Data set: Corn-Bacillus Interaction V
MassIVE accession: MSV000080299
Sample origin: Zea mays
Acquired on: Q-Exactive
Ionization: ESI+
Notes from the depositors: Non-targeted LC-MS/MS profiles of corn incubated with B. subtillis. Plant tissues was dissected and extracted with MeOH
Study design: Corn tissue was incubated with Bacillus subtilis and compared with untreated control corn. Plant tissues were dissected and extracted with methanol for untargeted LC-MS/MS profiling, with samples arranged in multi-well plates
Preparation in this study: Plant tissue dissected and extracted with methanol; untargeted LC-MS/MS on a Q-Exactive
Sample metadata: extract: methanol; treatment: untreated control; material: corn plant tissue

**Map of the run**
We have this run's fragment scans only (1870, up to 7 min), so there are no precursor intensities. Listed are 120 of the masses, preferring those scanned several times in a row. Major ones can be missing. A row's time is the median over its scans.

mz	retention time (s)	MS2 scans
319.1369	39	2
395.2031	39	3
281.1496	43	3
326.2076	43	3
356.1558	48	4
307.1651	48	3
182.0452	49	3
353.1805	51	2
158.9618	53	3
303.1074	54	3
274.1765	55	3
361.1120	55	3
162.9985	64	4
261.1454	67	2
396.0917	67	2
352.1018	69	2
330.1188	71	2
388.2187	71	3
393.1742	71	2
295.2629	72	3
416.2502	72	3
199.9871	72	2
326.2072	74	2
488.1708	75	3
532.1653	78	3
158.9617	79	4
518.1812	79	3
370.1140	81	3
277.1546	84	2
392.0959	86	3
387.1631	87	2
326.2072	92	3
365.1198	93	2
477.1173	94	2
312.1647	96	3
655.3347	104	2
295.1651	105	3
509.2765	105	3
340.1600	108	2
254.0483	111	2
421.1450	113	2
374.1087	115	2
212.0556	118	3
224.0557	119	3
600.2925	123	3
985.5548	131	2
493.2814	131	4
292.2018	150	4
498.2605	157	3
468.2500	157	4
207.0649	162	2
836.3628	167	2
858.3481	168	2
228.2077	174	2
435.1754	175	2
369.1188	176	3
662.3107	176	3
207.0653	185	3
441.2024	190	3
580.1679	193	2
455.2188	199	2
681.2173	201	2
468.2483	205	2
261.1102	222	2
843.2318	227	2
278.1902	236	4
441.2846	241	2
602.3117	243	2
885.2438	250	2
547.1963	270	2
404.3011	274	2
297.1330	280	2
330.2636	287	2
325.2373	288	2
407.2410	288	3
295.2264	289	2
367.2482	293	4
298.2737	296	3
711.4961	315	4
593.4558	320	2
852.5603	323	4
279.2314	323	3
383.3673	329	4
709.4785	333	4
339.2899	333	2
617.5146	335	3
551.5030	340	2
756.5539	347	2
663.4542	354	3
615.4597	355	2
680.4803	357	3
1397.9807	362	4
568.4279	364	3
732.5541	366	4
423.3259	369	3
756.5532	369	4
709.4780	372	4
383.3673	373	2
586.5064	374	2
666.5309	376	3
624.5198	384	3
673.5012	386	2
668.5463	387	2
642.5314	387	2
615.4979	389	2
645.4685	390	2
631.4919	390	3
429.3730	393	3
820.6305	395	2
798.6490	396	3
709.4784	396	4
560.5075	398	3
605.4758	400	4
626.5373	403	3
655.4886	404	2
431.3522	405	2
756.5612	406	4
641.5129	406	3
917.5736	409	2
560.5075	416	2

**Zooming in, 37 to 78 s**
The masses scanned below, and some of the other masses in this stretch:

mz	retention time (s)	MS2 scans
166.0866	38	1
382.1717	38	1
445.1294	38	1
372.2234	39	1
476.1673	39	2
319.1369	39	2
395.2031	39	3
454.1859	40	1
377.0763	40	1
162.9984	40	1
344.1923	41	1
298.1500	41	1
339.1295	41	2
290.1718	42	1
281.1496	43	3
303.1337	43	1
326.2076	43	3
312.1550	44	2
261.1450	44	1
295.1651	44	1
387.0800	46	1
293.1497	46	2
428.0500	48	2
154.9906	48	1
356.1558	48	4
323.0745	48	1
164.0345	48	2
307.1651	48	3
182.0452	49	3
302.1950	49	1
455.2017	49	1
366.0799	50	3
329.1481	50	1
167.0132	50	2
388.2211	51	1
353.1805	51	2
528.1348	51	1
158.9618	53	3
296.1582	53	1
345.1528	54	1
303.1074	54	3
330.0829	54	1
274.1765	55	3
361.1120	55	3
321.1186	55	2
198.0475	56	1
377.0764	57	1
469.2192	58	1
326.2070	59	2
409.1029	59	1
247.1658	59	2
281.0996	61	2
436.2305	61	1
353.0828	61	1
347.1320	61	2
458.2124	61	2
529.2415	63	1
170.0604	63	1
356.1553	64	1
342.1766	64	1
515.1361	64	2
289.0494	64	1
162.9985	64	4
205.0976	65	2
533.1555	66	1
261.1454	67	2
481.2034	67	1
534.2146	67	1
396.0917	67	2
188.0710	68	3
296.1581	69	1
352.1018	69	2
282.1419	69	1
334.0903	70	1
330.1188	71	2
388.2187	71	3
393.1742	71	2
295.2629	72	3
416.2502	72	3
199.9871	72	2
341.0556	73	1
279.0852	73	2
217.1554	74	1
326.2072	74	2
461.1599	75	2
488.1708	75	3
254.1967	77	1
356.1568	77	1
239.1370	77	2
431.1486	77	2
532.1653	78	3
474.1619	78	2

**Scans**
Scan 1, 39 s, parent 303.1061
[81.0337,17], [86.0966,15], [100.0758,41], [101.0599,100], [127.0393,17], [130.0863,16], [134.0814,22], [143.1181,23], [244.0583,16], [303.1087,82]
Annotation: Small ions: 134.0814 C5H12NO3+, 86.0966 C5H12N+. Formula: undetermined. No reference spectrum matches.

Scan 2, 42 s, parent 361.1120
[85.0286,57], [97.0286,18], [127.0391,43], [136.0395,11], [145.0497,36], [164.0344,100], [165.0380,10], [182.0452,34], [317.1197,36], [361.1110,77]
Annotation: Likely formula C13H22O10 ([M+Na]+, ion C13H22NaO10+). (p = 0.93)

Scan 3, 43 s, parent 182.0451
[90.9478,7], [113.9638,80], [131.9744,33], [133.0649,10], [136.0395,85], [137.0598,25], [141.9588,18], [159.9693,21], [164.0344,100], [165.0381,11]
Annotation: Losses from the precursor: H2O to 164.0344, CH2O2 to 136.0395. Likely DIBOA, O=C1C(O)Oc2ccccc2N1O or a close isomer (C8H7NO4, [M+H]+). Much of the strong signal is not assigned to this ion.

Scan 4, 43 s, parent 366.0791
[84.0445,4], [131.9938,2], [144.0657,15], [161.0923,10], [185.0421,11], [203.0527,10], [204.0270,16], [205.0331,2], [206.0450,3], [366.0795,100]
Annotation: Losses from the precursor: C6H10O5 to 204.0270. Likely formula C14H17NO9 ([M+Na]+, ion C14H17NNaO9+). This scan alone may not settle the call. (p = 0.90)

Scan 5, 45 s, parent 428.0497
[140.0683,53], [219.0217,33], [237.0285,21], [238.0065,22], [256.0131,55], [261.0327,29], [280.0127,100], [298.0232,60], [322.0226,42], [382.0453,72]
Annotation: Likely metal adduct ion. (p = 0.63)

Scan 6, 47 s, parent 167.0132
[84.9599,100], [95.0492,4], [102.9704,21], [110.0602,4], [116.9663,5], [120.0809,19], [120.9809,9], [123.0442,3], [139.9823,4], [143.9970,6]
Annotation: Likely calcium adduct ion: CaC5H7N2O2+. (p = 0.86)

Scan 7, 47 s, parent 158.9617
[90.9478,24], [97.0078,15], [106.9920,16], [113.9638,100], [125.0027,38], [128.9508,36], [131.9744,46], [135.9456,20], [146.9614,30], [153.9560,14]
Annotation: Likely salt cluster ion. (p = 0.80)

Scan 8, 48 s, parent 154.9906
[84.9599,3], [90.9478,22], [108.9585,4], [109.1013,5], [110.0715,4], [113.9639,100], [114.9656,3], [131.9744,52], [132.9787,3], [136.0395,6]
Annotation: Likely inorganic or metal-containing ion. (p = 0.80)

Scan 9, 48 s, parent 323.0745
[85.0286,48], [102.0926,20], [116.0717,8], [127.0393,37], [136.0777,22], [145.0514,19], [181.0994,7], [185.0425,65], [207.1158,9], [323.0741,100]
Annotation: Likely formula C13H16O8 ([M+Na]+, ion C13H16NaO8+). (p = 0.93)

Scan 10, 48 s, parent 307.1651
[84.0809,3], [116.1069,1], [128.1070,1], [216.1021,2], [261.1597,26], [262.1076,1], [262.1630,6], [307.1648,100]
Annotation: Losses from the precursor: CH2O2 to 261.1597. Best ion formula, uncertain: C16H23N2O4+. This scan alone may not settle the call. (p = 0.84)

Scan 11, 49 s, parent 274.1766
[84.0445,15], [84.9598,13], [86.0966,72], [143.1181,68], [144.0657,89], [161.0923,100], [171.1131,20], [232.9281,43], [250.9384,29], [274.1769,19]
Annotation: Likely formula C12H23N3O4 ([M+H]+, ion C12H24N3O4+). This scan alone may not settle the call. (p = 0.91).
Chance of each structure for C12H23N3O4 [M+H]+:
Leu-Ala-Ala, CC(C)CC(N)C(=O)NC(C)C(=O)NC(C)C(=O)O: 0.15
Ile-Ala-Ala, CCC(C)C(N)C(=O)NC(C)C(=O)NC(C)C(=O)O: 0.13
other: 0.72

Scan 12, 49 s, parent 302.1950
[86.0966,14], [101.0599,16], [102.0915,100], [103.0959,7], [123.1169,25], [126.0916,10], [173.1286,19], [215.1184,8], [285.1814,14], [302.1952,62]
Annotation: Tentatively CC1(C)CC(OC(=O)CCC(=O)O)CC(C)(C)N1CCO (C15H27NO5, [M+H]+). This scan alone may not settle the call. (p = 0.53).
Chance of each structure for C15H27NO5 [M+H]+:
CC1(C)CC(OC(=O)CCC(=O)O)CC(C)(C)N1CCO: 0.53
CC1(C)CC(O)CC(C)(C)N1CCOC(=O)CCC(=O)O: 0.04
CCON1C(C)(C)CC(OC(=O)CCC(=O)O)CC1(C)C: 0.03
CC(O)N1C(C)(C)CC(OC(=O)CCC(=O)O)CC1(C)C: 0.03
other: 0.37

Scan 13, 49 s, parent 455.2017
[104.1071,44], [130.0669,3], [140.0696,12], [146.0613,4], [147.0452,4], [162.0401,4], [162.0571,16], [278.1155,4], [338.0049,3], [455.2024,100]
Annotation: Small ions: 104.1071 C5H14NO+. Formula: undetermined. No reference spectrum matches.

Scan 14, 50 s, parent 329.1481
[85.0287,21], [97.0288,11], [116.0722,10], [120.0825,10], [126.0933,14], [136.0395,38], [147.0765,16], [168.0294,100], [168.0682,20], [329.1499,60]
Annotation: Best ion formula, uncertain: C16H22N2NaO4+. This ion alone may not settle the call. (p = 0.58)

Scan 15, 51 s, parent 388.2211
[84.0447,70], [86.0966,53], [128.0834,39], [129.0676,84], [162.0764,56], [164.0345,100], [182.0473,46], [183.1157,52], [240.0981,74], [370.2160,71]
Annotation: Best ion formula, uncertain: C16H30N5O6+. This scan alone may not settle the call. (p = 0.63)

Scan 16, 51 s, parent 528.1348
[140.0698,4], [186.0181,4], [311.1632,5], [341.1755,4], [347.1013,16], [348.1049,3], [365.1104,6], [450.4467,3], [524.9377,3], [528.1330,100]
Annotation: Tentatively DIBOA + O-Hex-Hex, O=C1C(OC2OC(CO)C(OC3OC(CO)C(O)C(O)C3O)C(O)C2O)Oc2ccccc2N1O or a related isomer (C20H27NO14, [M+Na]+). This ion alone may not settle the call. (p = 0.61)

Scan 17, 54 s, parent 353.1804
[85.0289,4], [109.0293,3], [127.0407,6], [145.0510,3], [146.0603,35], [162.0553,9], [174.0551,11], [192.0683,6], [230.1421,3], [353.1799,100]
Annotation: Best ion formula, uncertain: C14H26N4NaO5+. This ion alone may not settle the call. (p = 0.63)

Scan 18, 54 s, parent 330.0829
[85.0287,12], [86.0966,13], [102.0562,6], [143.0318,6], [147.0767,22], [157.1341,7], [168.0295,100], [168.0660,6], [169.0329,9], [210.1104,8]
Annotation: Losses from the precursor: C6H10O5 to 168.0295. Likely formula C13H15NO9 ([M+H]+, ion C13H16NO9+). This scan alone may not settle the call. (p = 0.76)

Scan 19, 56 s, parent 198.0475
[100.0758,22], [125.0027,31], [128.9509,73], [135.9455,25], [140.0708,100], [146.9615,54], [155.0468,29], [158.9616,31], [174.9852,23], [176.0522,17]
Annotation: Formula: undetermined. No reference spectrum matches.

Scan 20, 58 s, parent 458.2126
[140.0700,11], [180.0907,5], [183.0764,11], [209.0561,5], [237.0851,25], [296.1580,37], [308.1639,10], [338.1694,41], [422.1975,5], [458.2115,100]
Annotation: Losses from the precursor: C6H10O5 to 296.1580. Best ion formula, uncertain: C18H33N3NaO9+. (p = 0.63)

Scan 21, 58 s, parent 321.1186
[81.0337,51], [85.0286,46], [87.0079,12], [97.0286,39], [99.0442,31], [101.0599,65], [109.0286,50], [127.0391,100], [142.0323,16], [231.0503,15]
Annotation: Likely formula C13H20O9 ([M+H]+, ion C13H21O9+). (p = 0.79)

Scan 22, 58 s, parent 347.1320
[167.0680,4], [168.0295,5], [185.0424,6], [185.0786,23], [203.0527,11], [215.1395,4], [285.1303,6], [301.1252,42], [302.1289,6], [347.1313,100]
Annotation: Likely formula C13H24O9 ([M+Na]+, ion C13H24NaO9+). (p = 0.96)

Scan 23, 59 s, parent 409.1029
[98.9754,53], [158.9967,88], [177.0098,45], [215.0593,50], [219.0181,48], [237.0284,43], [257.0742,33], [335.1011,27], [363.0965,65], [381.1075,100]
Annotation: Likely metal adduct ion. (p = 0.64)

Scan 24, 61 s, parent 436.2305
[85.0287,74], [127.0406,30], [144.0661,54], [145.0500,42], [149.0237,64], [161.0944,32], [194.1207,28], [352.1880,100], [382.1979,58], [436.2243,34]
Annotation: Losses from the precursor: 3 H2O to 382.1979. Likely formula C18H33N3O9 ([M+H]+, ion C18H34N3O9+). This scan alone may not settle the call. (p = 0.71)

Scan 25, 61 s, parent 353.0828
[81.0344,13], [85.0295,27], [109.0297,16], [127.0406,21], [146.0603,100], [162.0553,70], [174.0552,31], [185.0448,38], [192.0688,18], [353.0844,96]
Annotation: Best ion formula, uncertain: C14H18NaO9+. This scan alone may not settle the call. Much of the strong signal is not assigned to this ion.

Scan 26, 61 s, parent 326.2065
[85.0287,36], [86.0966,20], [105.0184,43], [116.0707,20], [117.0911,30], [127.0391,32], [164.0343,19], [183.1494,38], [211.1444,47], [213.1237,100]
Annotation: Small ions: 116.0707 C5H10NO2+, 105.0184 C3H5O4+, 86.0966 C5H12N+, 85.0287 C4H5O2+. Tentative formulas, best first: C16H28N3O4+ 0.10. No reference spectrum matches.

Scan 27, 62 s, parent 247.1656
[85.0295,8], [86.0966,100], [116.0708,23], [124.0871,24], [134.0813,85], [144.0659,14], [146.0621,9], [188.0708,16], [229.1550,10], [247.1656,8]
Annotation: Likely formula C11H22N2O4 ([M+H]+, ion C11H23N2O4+). (p = 0.94).
Chance of each structure for C11H22N2O4 [M+H]+:
CCC(C)C(N)C(=O)NC(C(=O)OC)C(C)O (in silico): 0.10
other: 0.90

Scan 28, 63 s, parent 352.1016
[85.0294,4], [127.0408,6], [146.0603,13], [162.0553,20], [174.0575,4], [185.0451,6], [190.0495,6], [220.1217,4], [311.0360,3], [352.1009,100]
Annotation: Losses from the precursor: C6H10O5 to 190.0495. Likely formula C14H19NO8 ([M+Na]+, ion C14H19NNaO8+). (p = 0.88) Class: Organooxygen compounds. This ion alone may not settle the call.

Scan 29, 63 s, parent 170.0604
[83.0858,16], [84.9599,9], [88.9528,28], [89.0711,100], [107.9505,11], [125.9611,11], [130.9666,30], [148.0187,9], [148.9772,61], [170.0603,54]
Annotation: Best ion formula, uncertain: C11H8NO+. This ion alone may not settle the call. Much of the strong signal is not assigned to this ion.

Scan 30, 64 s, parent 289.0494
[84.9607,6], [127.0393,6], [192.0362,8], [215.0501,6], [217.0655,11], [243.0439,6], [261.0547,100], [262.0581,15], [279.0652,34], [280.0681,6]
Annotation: Likely iron adduct ion: FeC12H18O3Na+. This scan alone may not settle the call. (p = 0.72)

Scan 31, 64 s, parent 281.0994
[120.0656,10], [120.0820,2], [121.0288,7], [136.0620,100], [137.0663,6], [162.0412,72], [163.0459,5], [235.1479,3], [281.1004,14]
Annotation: Tentatively 3-hydroxy-2-(7H-purin-6-ylcarbamoylamino)butanoic acid, CC(O)C(NC(=O)Nc1ncnc2nc[nH]c12)C(=O)O (C10H12N6O4, [M+H]+). (p = 0.66).
Chance of each structure for C10H12N6O4 [M+H]+:
3-hydroxy-2-(7H-purin-6-ylcarbamoylamino)butanoic acid, CC(O)C(NC(=O)Nc1ncnc2nc[nH]c12)C(=O)O: 0.66
other: 0.34

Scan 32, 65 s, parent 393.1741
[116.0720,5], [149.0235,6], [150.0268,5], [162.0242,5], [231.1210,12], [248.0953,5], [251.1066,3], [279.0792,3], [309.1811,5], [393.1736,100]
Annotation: Losses from the precursor: C6H10O5 to 231.1210. Best ion formula, uncertain: C15H30NaO10+. This scan alone may not settle the call.

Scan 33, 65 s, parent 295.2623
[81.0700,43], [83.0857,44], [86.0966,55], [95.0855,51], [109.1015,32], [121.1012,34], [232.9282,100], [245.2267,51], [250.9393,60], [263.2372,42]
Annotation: Losses from the precursor: CH4O to 263.2372. Small ions: 121.1012 C9H13+, 95.0855 C7H11+, 86.0966 C5H12N+, 83.0857 C6H11+, 81.0700 C6H9+. Formula: undetermined. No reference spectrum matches.

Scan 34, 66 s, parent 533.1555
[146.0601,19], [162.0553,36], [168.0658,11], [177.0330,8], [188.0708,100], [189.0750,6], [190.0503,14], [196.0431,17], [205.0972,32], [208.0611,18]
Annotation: Likely formula C20H28N4O11S ([M+H]+, ion C20H29N4O11S+). This scan alone may not settle the call. (p = 0.75)

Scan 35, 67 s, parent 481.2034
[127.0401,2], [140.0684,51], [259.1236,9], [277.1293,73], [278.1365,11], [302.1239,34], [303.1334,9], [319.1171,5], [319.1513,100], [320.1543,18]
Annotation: Losses from the precursor: C6H10O5 to 319.1513. Best ion formula, uncertain: C19H33N2O12+. This scan alone may not settle the call. (p = 0.63)

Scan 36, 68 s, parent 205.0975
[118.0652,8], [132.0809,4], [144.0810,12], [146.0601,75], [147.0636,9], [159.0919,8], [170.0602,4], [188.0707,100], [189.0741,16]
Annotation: Tryptophan, C11H12N2O2, [M+H]+, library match (level 2). SMILES NC(Cc1c[nH]c2ccccc12)C(=O)O Alternative with the same formula: O=C(O)CNCc1c[nH]c2ccccc12.

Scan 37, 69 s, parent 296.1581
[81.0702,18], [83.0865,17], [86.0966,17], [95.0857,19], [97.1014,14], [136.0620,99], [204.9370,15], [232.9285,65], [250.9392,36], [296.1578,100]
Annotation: Best ion formula, uncertain: C12H23N3NaO4+. This ion alone may not settle the call.

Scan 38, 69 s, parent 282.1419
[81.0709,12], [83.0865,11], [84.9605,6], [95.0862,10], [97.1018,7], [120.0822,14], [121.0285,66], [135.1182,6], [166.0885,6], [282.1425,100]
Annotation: Small ions: 97.1018 C7H13+, 95.0862 C7H11+, 83.0865 C6H11+, 81.0709 C6H9+. Formula: undetermined. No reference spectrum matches.

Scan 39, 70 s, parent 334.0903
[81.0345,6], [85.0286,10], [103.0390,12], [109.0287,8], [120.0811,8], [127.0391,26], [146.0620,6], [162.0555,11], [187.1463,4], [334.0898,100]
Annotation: Best ion formula, uncertain: C14H17NNaO7+. This ion alone may not settle the call. (p = 0.83)

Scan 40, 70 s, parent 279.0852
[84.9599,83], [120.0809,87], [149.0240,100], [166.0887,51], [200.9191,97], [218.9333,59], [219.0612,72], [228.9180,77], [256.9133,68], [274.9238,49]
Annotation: Small ions: 120.0809 C8H10N+. Formula: undetermined. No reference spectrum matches.

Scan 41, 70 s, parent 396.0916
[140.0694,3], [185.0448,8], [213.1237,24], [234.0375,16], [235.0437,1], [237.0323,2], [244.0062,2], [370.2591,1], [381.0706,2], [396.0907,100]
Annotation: Losses from the precursor: C6H10O5 to 234.0375. Best ion formula, uncertain: C15H19NNaO10+. This scan alone may not settle the call.

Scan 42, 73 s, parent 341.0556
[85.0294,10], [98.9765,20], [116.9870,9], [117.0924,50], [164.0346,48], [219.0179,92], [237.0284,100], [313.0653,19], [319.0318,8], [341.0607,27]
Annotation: Small ions: 85.0294 C4H5O2+. Formula: undetermined. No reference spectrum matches.

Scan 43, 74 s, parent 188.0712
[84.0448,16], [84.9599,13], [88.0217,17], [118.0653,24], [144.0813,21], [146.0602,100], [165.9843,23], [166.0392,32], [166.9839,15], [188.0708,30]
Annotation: Comes out with scan 36, and together they fit one molecule, C11H12N2O2, as [M+H]+ there and [M+H-NH3]+ here. The ion is then C11H10NO2+.

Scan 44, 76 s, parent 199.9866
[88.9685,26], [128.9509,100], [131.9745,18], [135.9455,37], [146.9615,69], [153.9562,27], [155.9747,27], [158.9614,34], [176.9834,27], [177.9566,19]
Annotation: Likely inorganic or metal-containing ion. (p = 0.80)

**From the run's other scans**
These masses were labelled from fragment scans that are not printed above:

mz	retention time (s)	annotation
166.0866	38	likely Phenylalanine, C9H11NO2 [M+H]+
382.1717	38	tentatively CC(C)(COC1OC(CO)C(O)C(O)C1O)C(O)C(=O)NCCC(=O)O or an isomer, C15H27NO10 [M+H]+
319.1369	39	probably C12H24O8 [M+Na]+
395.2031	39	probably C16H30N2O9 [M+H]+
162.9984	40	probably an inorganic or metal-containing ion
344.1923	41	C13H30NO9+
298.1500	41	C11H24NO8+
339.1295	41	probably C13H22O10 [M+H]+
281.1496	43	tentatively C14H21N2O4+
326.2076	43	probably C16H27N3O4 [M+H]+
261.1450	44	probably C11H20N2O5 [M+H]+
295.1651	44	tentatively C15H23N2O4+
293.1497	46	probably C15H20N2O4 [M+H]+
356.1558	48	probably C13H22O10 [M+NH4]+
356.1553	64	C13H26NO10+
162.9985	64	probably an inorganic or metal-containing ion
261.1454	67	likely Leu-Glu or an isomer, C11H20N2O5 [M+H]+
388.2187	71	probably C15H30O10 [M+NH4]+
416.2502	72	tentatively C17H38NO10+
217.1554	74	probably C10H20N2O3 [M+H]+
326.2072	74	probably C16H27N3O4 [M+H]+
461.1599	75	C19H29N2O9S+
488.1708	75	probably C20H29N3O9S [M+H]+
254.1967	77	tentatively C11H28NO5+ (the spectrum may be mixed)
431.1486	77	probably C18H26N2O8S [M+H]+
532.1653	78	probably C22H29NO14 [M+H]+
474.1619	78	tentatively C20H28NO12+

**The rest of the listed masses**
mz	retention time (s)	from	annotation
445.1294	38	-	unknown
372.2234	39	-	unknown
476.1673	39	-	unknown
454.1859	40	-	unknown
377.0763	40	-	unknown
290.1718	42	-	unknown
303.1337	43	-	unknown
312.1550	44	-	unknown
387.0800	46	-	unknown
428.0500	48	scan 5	probably a metal adduct ion
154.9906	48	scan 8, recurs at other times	probably an inorganic or metal-containing ion (perhaps background, or a peak's tail)
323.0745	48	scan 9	probably C13H16O8 [M+Na]+
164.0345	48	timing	probably [M+H-H2O]+ of the molecule that gives 182.0452 (likely DIBOA or an isomer)
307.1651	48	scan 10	tentatively C16H23N2O4+
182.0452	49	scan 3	likely DIBOA or an isomer, C8H7NO4 [M+H]+ (the spectrum may be mixed)
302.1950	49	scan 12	tentatively CC1(C)CC(OC(=O)CCC(=O)O)CC(C)(C)N1CCO, C15H27NO5 [M+H]+, usually a lab contaminant
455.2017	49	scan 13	unknown
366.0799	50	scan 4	probably C14H17NO9 [M+Na]+
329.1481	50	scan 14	tentatively C16H22N2NaO4+
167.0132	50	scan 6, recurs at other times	probably a calcium adduct ion (perhaps background, or a peak's tail)
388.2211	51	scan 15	tentatively C16H30N5O6+
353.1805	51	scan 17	tentatively C14H26N4NaO5+
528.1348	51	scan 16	tentatively DIBOA + O-Hex-Hex or an isomer, C20H27NO14 [M+Na]+
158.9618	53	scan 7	probably a salt cluster ion
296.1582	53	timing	probably [M+Na]+ of the molecule that gives 274.1765 (C12H23N3O4)
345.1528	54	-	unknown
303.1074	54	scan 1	unknown
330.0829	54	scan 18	probably C13H15NO9 [M+H]+
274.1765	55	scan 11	probably C12H23N3O4 [M+H]+
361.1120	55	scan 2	probably C13H22O10 [M+Na]+
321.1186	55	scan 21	probably C13H20O9 [M+H]+
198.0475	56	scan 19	unknown
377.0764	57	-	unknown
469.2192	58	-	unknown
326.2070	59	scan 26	unknown
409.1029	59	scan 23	probably a metal adduct ion
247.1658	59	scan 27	probably C11H22N2O4 [M+H]+
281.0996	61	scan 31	tentatively 3-hydroxy-2-(7H-purin-6-ylcarbamoylamino)butanoic acid, C10H12N6O4 [M+H]+
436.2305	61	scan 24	probably C18H33N3O9 [M+H]+
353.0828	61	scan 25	tentatively C14H18NaO9+ (the spectrum may be mixed)
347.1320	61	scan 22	probably C13H24O9 [M+Na]+
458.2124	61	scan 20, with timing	probably [M+Na]+ of the molecule that gives 436.2305 (C18H33N3O9)
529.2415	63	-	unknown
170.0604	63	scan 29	tentatively C11H8NO+ (the spectrum may be mixed)
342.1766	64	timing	probably [M+NH4]+ of the molecule that gives 347.1320 (C13H24O9)
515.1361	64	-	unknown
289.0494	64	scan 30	probably an iron adduct ion
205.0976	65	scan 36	putatively Tryptophan or an isomer, C11H12N2O2 [M+H]+
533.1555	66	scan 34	probably C20H28N4O11S [M+H]+
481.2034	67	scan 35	tentatively C19H33N2O12+
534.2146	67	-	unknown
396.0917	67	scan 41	tentatively C15H19NNaO10+
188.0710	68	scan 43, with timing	probably [M+H-NH3]+ of the molecule that gives 205.0976 (putatively Tryptophan or an isomer)
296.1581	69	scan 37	tentatively C12H23N3NaO4+
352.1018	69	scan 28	probably C14H19NO8 [M+Na]+
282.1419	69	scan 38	unknown
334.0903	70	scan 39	tentatively C14H17NNaO7+
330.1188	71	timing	probably [M+H]+ of the molecule that gives 352.1018 (C14H19NO8)
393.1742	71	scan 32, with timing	probably [M+Na]+ of the molecule that gives 388.2187 (C15H30O10)
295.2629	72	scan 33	unknown
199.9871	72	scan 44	probably an inorganic or metal-containing ion
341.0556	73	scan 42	unknown
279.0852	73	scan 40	unknown
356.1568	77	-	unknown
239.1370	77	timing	probably [M+Na]+ of the molecule that gives 217.1554 (C10H20N2O3)

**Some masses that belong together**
- At 49 s, 2 masses probably come from one molecule, likely DIBOA or an isomer (C8H7NO4): 182.0452 [M+H]+ and 164.0345 [M+H-H2O]+.
- At 55 s, 2 masses probably come from one molecule, C12H23N3O4: 274.1765 [M+H]+ and 296.1582 [M+Na]+.
- At 61 s, 2 masses probably come from one molecule, C18H33N3O9: 436.2305 [M+H]+ and 458.2124 [M+Na]+.
- At 61 s, 2 masses probably come from one molecule, C13H24O9: 347.1320 [M+Na]+ and 342.1766 [M+NH4]+.
- At 65 s, 2 masses probably come from one molecule, putatively Tryptophan or an isomer (C11H12N2O2): 205.0976 [M+H]+ and 188.0710 [M+H-NH3]+.
- At 69 s, 2 masses probably come from one molecule, C14H19NO8: 352.1018 [M+Na]+ and 330.1188 [M+H]+.
- At 71 s, 2 masses probably come from one molecule, C15H30O10: 388.2187 [M+NH4]+ and 393.1742 [M+Na]+.
- At 74 s, 2 masses probably come from one molecule, C10H20N2O3: 217.1554 [M+H]+ and 239.1370 [M+Na]+.